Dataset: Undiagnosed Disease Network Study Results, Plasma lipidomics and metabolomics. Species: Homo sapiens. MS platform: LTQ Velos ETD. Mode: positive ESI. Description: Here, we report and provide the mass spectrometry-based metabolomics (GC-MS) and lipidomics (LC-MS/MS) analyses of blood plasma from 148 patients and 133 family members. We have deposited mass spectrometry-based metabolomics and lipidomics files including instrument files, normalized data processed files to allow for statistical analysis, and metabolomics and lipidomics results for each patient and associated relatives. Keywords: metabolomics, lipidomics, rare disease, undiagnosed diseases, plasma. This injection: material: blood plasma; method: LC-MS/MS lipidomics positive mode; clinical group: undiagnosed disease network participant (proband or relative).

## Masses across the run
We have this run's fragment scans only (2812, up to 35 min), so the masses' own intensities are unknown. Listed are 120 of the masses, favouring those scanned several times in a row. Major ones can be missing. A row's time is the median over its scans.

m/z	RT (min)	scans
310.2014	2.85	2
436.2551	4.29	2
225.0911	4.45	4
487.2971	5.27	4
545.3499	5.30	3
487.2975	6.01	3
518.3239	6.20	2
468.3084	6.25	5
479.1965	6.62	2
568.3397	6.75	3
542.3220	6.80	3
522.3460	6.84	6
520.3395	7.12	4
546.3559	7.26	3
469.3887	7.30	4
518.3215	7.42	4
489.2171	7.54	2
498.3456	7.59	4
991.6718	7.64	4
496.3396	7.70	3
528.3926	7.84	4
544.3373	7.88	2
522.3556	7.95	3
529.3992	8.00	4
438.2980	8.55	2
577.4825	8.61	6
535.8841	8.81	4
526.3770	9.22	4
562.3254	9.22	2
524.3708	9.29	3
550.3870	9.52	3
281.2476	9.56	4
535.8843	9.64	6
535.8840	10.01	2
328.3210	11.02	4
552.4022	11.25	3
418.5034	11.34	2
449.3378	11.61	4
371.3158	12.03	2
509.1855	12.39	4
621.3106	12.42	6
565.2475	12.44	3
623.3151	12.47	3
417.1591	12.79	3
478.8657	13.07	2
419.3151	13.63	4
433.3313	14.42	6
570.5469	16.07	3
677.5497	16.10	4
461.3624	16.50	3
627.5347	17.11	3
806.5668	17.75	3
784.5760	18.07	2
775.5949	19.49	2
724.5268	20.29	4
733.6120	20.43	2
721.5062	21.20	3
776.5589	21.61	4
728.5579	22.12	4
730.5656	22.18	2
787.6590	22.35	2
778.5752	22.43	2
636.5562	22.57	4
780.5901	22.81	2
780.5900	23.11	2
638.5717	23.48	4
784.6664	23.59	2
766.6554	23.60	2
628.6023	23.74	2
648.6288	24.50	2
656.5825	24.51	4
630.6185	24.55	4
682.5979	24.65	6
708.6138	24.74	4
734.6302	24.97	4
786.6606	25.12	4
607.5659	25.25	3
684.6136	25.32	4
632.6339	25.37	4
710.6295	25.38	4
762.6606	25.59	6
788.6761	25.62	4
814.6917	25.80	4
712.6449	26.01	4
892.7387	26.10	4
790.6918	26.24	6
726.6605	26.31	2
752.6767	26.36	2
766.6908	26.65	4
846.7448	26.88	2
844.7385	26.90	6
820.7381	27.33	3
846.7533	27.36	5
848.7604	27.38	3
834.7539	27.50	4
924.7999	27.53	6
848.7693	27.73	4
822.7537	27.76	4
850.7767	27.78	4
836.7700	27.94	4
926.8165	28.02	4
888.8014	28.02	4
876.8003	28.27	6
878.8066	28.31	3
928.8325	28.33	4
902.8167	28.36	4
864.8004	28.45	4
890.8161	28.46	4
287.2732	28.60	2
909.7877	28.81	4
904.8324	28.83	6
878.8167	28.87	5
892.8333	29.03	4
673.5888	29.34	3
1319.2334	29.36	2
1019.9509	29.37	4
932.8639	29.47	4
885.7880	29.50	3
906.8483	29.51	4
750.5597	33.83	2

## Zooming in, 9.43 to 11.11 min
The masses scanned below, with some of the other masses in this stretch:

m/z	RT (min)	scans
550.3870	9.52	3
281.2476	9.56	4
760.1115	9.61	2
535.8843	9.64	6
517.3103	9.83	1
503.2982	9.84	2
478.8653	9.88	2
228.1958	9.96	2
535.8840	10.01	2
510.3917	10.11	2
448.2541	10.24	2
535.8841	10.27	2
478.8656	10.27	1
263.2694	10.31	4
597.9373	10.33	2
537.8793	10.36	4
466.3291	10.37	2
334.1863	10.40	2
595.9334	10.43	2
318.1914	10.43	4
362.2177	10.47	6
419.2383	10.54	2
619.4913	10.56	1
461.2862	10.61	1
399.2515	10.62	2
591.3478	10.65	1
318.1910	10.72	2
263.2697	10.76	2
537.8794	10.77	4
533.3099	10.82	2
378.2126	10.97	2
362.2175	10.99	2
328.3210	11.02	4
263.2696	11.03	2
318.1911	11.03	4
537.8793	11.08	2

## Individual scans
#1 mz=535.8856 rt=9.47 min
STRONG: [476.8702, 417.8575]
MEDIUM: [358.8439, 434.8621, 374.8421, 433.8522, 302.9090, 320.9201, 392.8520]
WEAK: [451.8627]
Likely inorganic or metal-containing ion.

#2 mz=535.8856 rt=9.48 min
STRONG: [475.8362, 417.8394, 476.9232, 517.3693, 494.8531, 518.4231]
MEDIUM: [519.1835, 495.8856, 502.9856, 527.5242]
Likely inorganic or metal-containing ion. This scan alone may not settle the call.

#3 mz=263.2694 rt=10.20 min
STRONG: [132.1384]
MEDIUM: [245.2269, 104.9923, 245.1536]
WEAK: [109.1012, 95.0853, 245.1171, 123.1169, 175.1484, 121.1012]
Ion formula probably C14H35N2O2+.
Fragment ions: 95.0853 C7H11+ | 109.1012 C8H13+ | 121.1012 C9H13+ | 123.1169 C9H15+ | 132.1384 C7H18NO+

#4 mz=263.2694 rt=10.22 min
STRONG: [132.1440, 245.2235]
Ion formula probably C14H35N2O2+. This scan alone may not settle the call. Much of the strong signal is not assigned to this ion.

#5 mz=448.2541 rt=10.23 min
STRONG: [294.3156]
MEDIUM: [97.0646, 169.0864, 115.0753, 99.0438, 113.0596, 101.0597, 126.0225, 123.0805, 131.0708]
By mass alone: 169.0864 C9H13O3+, 131.0708 C6H11O3+, 123.0805 C8H11O+, 115.0753 C6H11O2+, 113.0596 C6H9O2+, 101.0597 C5H9O2+. Tentative formulas, best first: C22H42NO4S2+ 0.10. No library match.

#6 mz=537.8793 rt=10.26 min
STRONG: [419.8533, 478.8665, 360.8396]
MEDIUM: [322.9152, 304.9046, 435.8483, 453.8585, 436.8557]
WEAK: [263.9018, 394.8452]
Likely inorganic or metal-containing ion.

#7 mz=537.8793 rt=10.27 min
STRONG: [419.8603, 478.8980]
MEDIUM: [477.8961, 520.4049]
Likely inorganic or metal-containing ion. This scan alone may not settle the call.

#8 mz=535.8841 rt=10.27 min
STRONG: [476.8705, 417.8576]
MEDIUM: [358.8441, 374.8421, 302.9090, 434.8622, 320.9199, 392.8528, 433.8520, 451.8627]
Likely inorganic or metal-containing ion.

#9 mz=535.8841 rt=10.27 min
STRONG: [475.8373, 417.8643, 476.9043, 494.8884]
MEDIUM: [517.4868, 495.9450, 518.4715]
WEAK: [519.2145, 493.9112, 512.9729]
Likely inorganic or metal-containing ion.

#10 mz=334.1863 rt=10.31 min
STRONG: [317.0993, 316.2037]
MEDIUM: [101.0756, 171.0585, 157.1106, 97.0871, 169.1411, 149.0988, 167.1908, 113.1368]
The ion is C15H28NO7+. This scan alone may not settle the call.

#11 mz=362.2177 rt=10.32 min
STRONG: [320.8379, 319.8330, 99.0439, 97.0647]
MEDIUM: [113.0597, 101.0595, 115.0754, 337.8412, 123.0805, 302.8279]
The ion is C17H32NO7+. This scan alone may not settle the call.

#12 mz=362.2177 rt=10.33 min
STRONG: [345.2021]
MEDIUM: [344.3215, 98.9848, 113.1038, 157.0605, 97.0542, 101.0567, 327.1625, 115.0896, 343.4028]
Ion formula probably C17H32NO7+. This scan alone may not settle the call. Much of the strong signal is not assigned to this ion.

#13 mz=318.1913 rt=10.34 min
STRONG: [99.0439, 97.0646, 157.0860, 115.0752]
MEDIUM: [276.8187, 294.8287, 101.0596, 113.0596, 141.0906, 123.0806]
Likely formula C15H24O6 ([M+NH4]+, ion C15H28NO6+).
Fragment ions: 97.0646 C6H9O+ | 99.0439 C5H7O2+ | 101.0596 C5H9O2+ | 113.0596 C6H9O2+ | 115.0752 C6H11O2+ | 123.0806 C8H11O+ | 141.0906 C8H13O2+ | 157.0860 C8H13O3+
Structure candidates for C15H24O6 [M+NH4]+, most likely first: CC=COC1C(C2COC(C)(C)O2)OC2OC(C)(C)OC21: 11% | other: 89%

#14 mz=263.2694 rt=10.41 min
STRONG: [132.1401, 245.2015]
Ion formula probably C14H35N2O2+. This scan alone may not settle the call. Much of the strong signal is not assigned to this ion.

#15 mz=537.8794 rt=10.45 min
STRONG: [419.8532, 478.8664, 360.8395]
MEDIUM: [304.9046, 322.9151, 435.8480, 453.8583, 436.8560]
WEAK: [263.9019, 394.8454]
Likely inorganic or metal-containing ion.

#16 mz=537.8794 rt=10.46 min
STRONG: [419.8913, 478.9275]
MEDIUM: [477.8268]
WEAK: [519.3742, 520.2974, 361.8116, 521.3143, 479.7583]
Likely inorganic or metal-containing ion.

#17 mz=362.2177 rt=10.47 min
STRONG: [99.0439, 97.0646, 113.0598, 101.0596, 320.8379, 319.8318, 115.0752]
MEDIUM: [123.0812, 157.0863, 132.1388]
Likely formula C17H28O7 ([M+NH4]+, ion C17H32NO7+).
Fragment ions: 97.0646 C6H9O+ | 99.0439 C5H7O2+ | 101.0596 C5H9O2+ | 113.0598 C6H9O2+ | 115.0752 C6H11O2+ | 123.0812 C8H11O+ | 157.0863 C8H13O3+

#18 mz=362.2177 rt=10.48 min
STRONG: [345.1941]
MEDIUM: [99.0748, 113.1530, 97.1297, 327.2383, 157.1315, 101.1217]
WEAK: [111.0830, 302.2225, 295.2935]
The ion is C17H32NO7+. This scan alone may not settle the call.

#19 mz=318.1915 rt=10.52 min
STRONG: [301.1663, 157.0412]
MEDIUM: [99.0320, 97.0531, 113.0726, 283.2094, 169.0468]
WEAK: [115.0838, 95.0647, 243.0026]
Ion formula probably C15H28NO6+. This scan alone may not settle the call.

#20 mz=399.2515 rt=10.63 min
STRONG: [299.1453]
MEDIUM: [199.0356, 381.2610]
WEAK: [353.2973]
The ion is C18H40O7P+. This scan alone may not settle the call. Much of the strong signal is not assigned to this ion.

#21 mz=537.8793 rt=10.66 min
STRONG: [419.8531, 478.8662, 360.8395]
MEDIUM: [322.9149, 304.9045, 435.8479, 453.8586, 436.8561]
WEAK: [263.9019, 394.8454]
Likely inorganic or metal-containing ion.

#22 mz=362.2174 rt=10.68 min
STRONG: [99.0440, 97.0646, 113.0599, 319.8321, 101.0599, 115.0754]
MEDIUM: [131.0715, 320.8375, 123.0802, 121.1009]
Likely formula C17H28O7 ([M+NH4]+, ion C17H32NO7+). This scan alone may not settle the call.
Fragment ions: 97.0646 C6H9O+ | 99.0440 C5H7O2+ | 101.0599 C5H9O2+ | 113.0599 C6H9O2+ | 115.0754 C6H11O2+ | 121.1009 C9H13+ | 123.0802 C8H11O+

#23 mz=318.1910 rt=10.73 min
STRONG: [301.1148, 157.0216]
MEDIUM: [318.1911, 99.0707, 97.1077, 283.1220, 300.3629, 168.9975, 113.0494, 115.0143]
The ion is C15H28NO6+. This scan alone may not settle the call. Much of the strong signal is not assigned to this ion.

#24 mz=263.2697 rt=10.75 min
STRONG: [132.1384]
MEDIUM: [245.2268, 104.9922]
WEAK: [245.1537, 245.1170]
Ion formula probably C14H35N2O2+.
Fragment ions: 132.1384 C7H18NO+

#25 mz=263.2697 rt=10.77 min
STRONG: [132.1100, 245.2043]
Ion formula probably C14H35N2O2+. This scan alone may not settle the call. Much of the strong signal is not assigned to this ion.

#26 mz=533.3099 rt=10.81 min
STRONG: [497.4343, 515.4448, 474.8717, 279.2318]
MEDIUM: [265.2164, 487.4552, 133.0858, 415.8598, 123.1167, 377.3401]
By mass alone: 133.0858 C6H13O3+, 123.1167 C9H15+. Often a marker: 133.0858 (polyethylene glycol unit); isomers are possible. No confident formula. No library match.

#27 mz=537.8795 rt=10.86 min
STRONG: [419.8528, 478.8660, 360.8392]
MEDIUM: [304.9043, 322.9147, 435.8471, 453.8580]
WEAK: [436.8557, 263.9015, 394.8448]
Likely inorganic or metal-containing ion.

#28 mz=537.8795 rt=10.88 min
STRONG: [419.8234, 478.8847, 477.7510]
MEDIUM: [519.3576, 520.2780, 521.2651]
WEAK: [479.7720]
Likely inorganic or metal-containing ion. This scan alone may not settle the call.

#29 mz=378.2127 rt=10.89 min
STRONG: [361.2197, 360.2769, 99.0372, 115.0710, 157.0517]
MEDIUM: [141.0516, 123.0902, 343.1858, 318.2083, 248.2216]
No confident formula. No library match.

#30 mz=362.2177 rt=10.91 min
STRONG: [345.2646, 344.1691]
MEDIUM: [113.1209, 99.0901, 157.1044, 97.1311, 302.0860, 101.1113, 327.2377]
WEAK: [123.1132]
The ion is C17H32NO7+. This scan alone may not settle the call.

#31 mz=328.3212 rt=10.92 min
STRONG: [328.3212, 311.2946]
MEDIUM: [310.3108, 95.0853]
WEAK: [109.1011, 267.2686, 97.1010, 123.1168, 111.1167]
Likely NAE 18:0, CCCCCCCCCCCCCCCCCC(=O)NCCO or a close isomer (C20H41NO2, [M+H]+).
Fragment ions: 95.0853 C7H11+ | 97.1010 C7H13+ | 109.1011 C8H13+ | 111.1167 C8H15+ | 123.1168 C9H15+ | 267.2686 C18H35O+ loss of C2H7NO | 310.3108 C20H40NO+ loss of H2O | 311.2946 C20H39O2+ loss of NH3 | 328.3212 C20H42NO2+ precursor

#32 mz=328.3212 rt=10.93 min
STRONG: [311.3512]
The ion is C20H42NO2+. This scan alone may not settle the call. Much of the strong signal is not assigned to this ion.

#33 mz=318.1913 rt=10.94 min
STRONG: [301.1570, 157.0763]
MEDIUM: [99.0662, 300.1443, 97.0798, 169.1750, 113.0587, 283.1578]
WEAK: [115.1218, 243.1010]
The ion is C15H28NO6+. This scan alone may not settle the call. Much of the strong signal is not assigned to this ion.

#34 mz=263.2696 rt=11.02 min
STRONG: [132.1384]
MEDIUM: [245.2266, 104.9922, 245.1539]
Ion formula probably C14H35N2O2+.
Fragment ions: 132.1384 C7H18NO+

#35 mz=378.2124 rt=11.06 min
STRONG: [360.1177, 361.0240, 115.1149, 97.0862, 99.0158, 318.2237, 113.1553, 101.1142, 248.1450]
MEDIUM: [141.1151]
No confident formula. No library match.

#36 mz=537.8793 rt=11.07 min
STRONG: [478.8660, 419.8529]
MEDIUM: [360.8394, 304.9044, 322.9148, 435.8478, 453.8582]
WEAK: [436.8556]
Likely inorganic or metal-containing ion.

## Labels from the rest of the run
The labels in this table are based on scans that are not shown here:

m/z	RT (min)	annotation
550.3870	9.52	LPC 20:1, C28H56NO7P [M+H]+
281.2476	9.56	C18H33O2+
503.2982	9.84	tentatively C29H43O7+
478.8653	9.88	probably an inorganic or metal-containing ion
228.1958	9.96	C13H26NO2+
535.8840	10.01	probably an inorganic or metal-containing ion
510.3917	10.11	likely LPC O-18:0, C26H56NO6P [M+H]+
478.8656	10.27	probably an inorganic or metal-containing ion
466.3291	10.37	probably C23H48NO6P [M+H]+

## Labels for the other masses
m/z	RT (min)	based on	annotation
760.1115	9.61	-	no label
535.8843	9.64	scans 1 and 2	probably an inorganic or metal-containing ion
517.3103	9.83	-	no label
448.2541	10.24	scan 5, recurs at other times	no label (perhaps background, or a peak's tail)
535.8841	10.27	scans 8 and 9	probably an inorganic or metal-containing ion
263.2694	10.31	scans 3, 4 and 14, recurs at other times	tentatively C14H35N2O2+ (perhaps background, or a peak's tail)
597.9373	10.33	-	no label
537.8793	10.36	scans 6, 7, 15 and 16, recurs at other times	probably an inorganic or metal-containing ion (perhaps background, or a peak's tail)
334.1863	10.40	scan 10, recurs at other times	probably C15H28NO7+ (perhaps background, or a peak's tail)
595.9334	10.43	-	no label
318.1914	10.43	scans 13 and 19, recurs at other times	probably C15H24O6 [M+NH4]+ (perhaps background, or a peak's tail)
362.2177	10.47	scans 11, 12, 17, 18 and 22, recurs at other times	probably C17H28O7 [M+NH4]+ (perhaps background, or a peak's tail)
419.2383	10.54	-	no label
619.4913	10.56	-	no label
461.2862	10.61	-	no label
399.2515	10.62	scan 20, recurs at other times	probably C18H40O7P+ (the spectrum may be mixed) (perhaps background, or a peak's tail)
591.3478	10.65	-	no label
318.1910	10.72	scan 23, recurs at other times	probably C15H28NO6+ (the spectrum may be mixed) (perhaps background, or a peak's tail)
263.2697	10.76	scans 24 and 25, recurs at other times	tentatively C14H35N2O2+ (perhaps background, or a peak's tail)
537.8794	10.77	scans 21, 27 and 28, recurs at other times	probably an inorganic or metal-containing ion (perhaps background, or a peak's tail)
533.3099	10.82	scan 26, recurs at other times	no label (perhaps background, or a peak's tail)
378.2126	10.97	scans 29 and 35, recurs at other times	no label (perhaps background, or a peak's tail)
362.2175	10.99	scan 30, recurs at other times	probably C17H32NO7+ (perhaps background, or a peak's tail)
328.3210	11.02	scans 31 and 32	likely NAE 18:0 or an isomer, C20H41NO2 [M+H]+
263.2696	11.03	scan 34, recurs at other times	tentatively C14H35N2O2+ (perhaps background, or a peak's tail)
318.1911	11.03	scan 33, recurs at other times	probably C15H28NO6+ (the spectrum may be mixed) (perhaps background, or a peak's tail)
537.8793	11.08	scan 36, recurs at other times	probably an inorganic or metal-containing ion (perhaps background, or a peak's tail)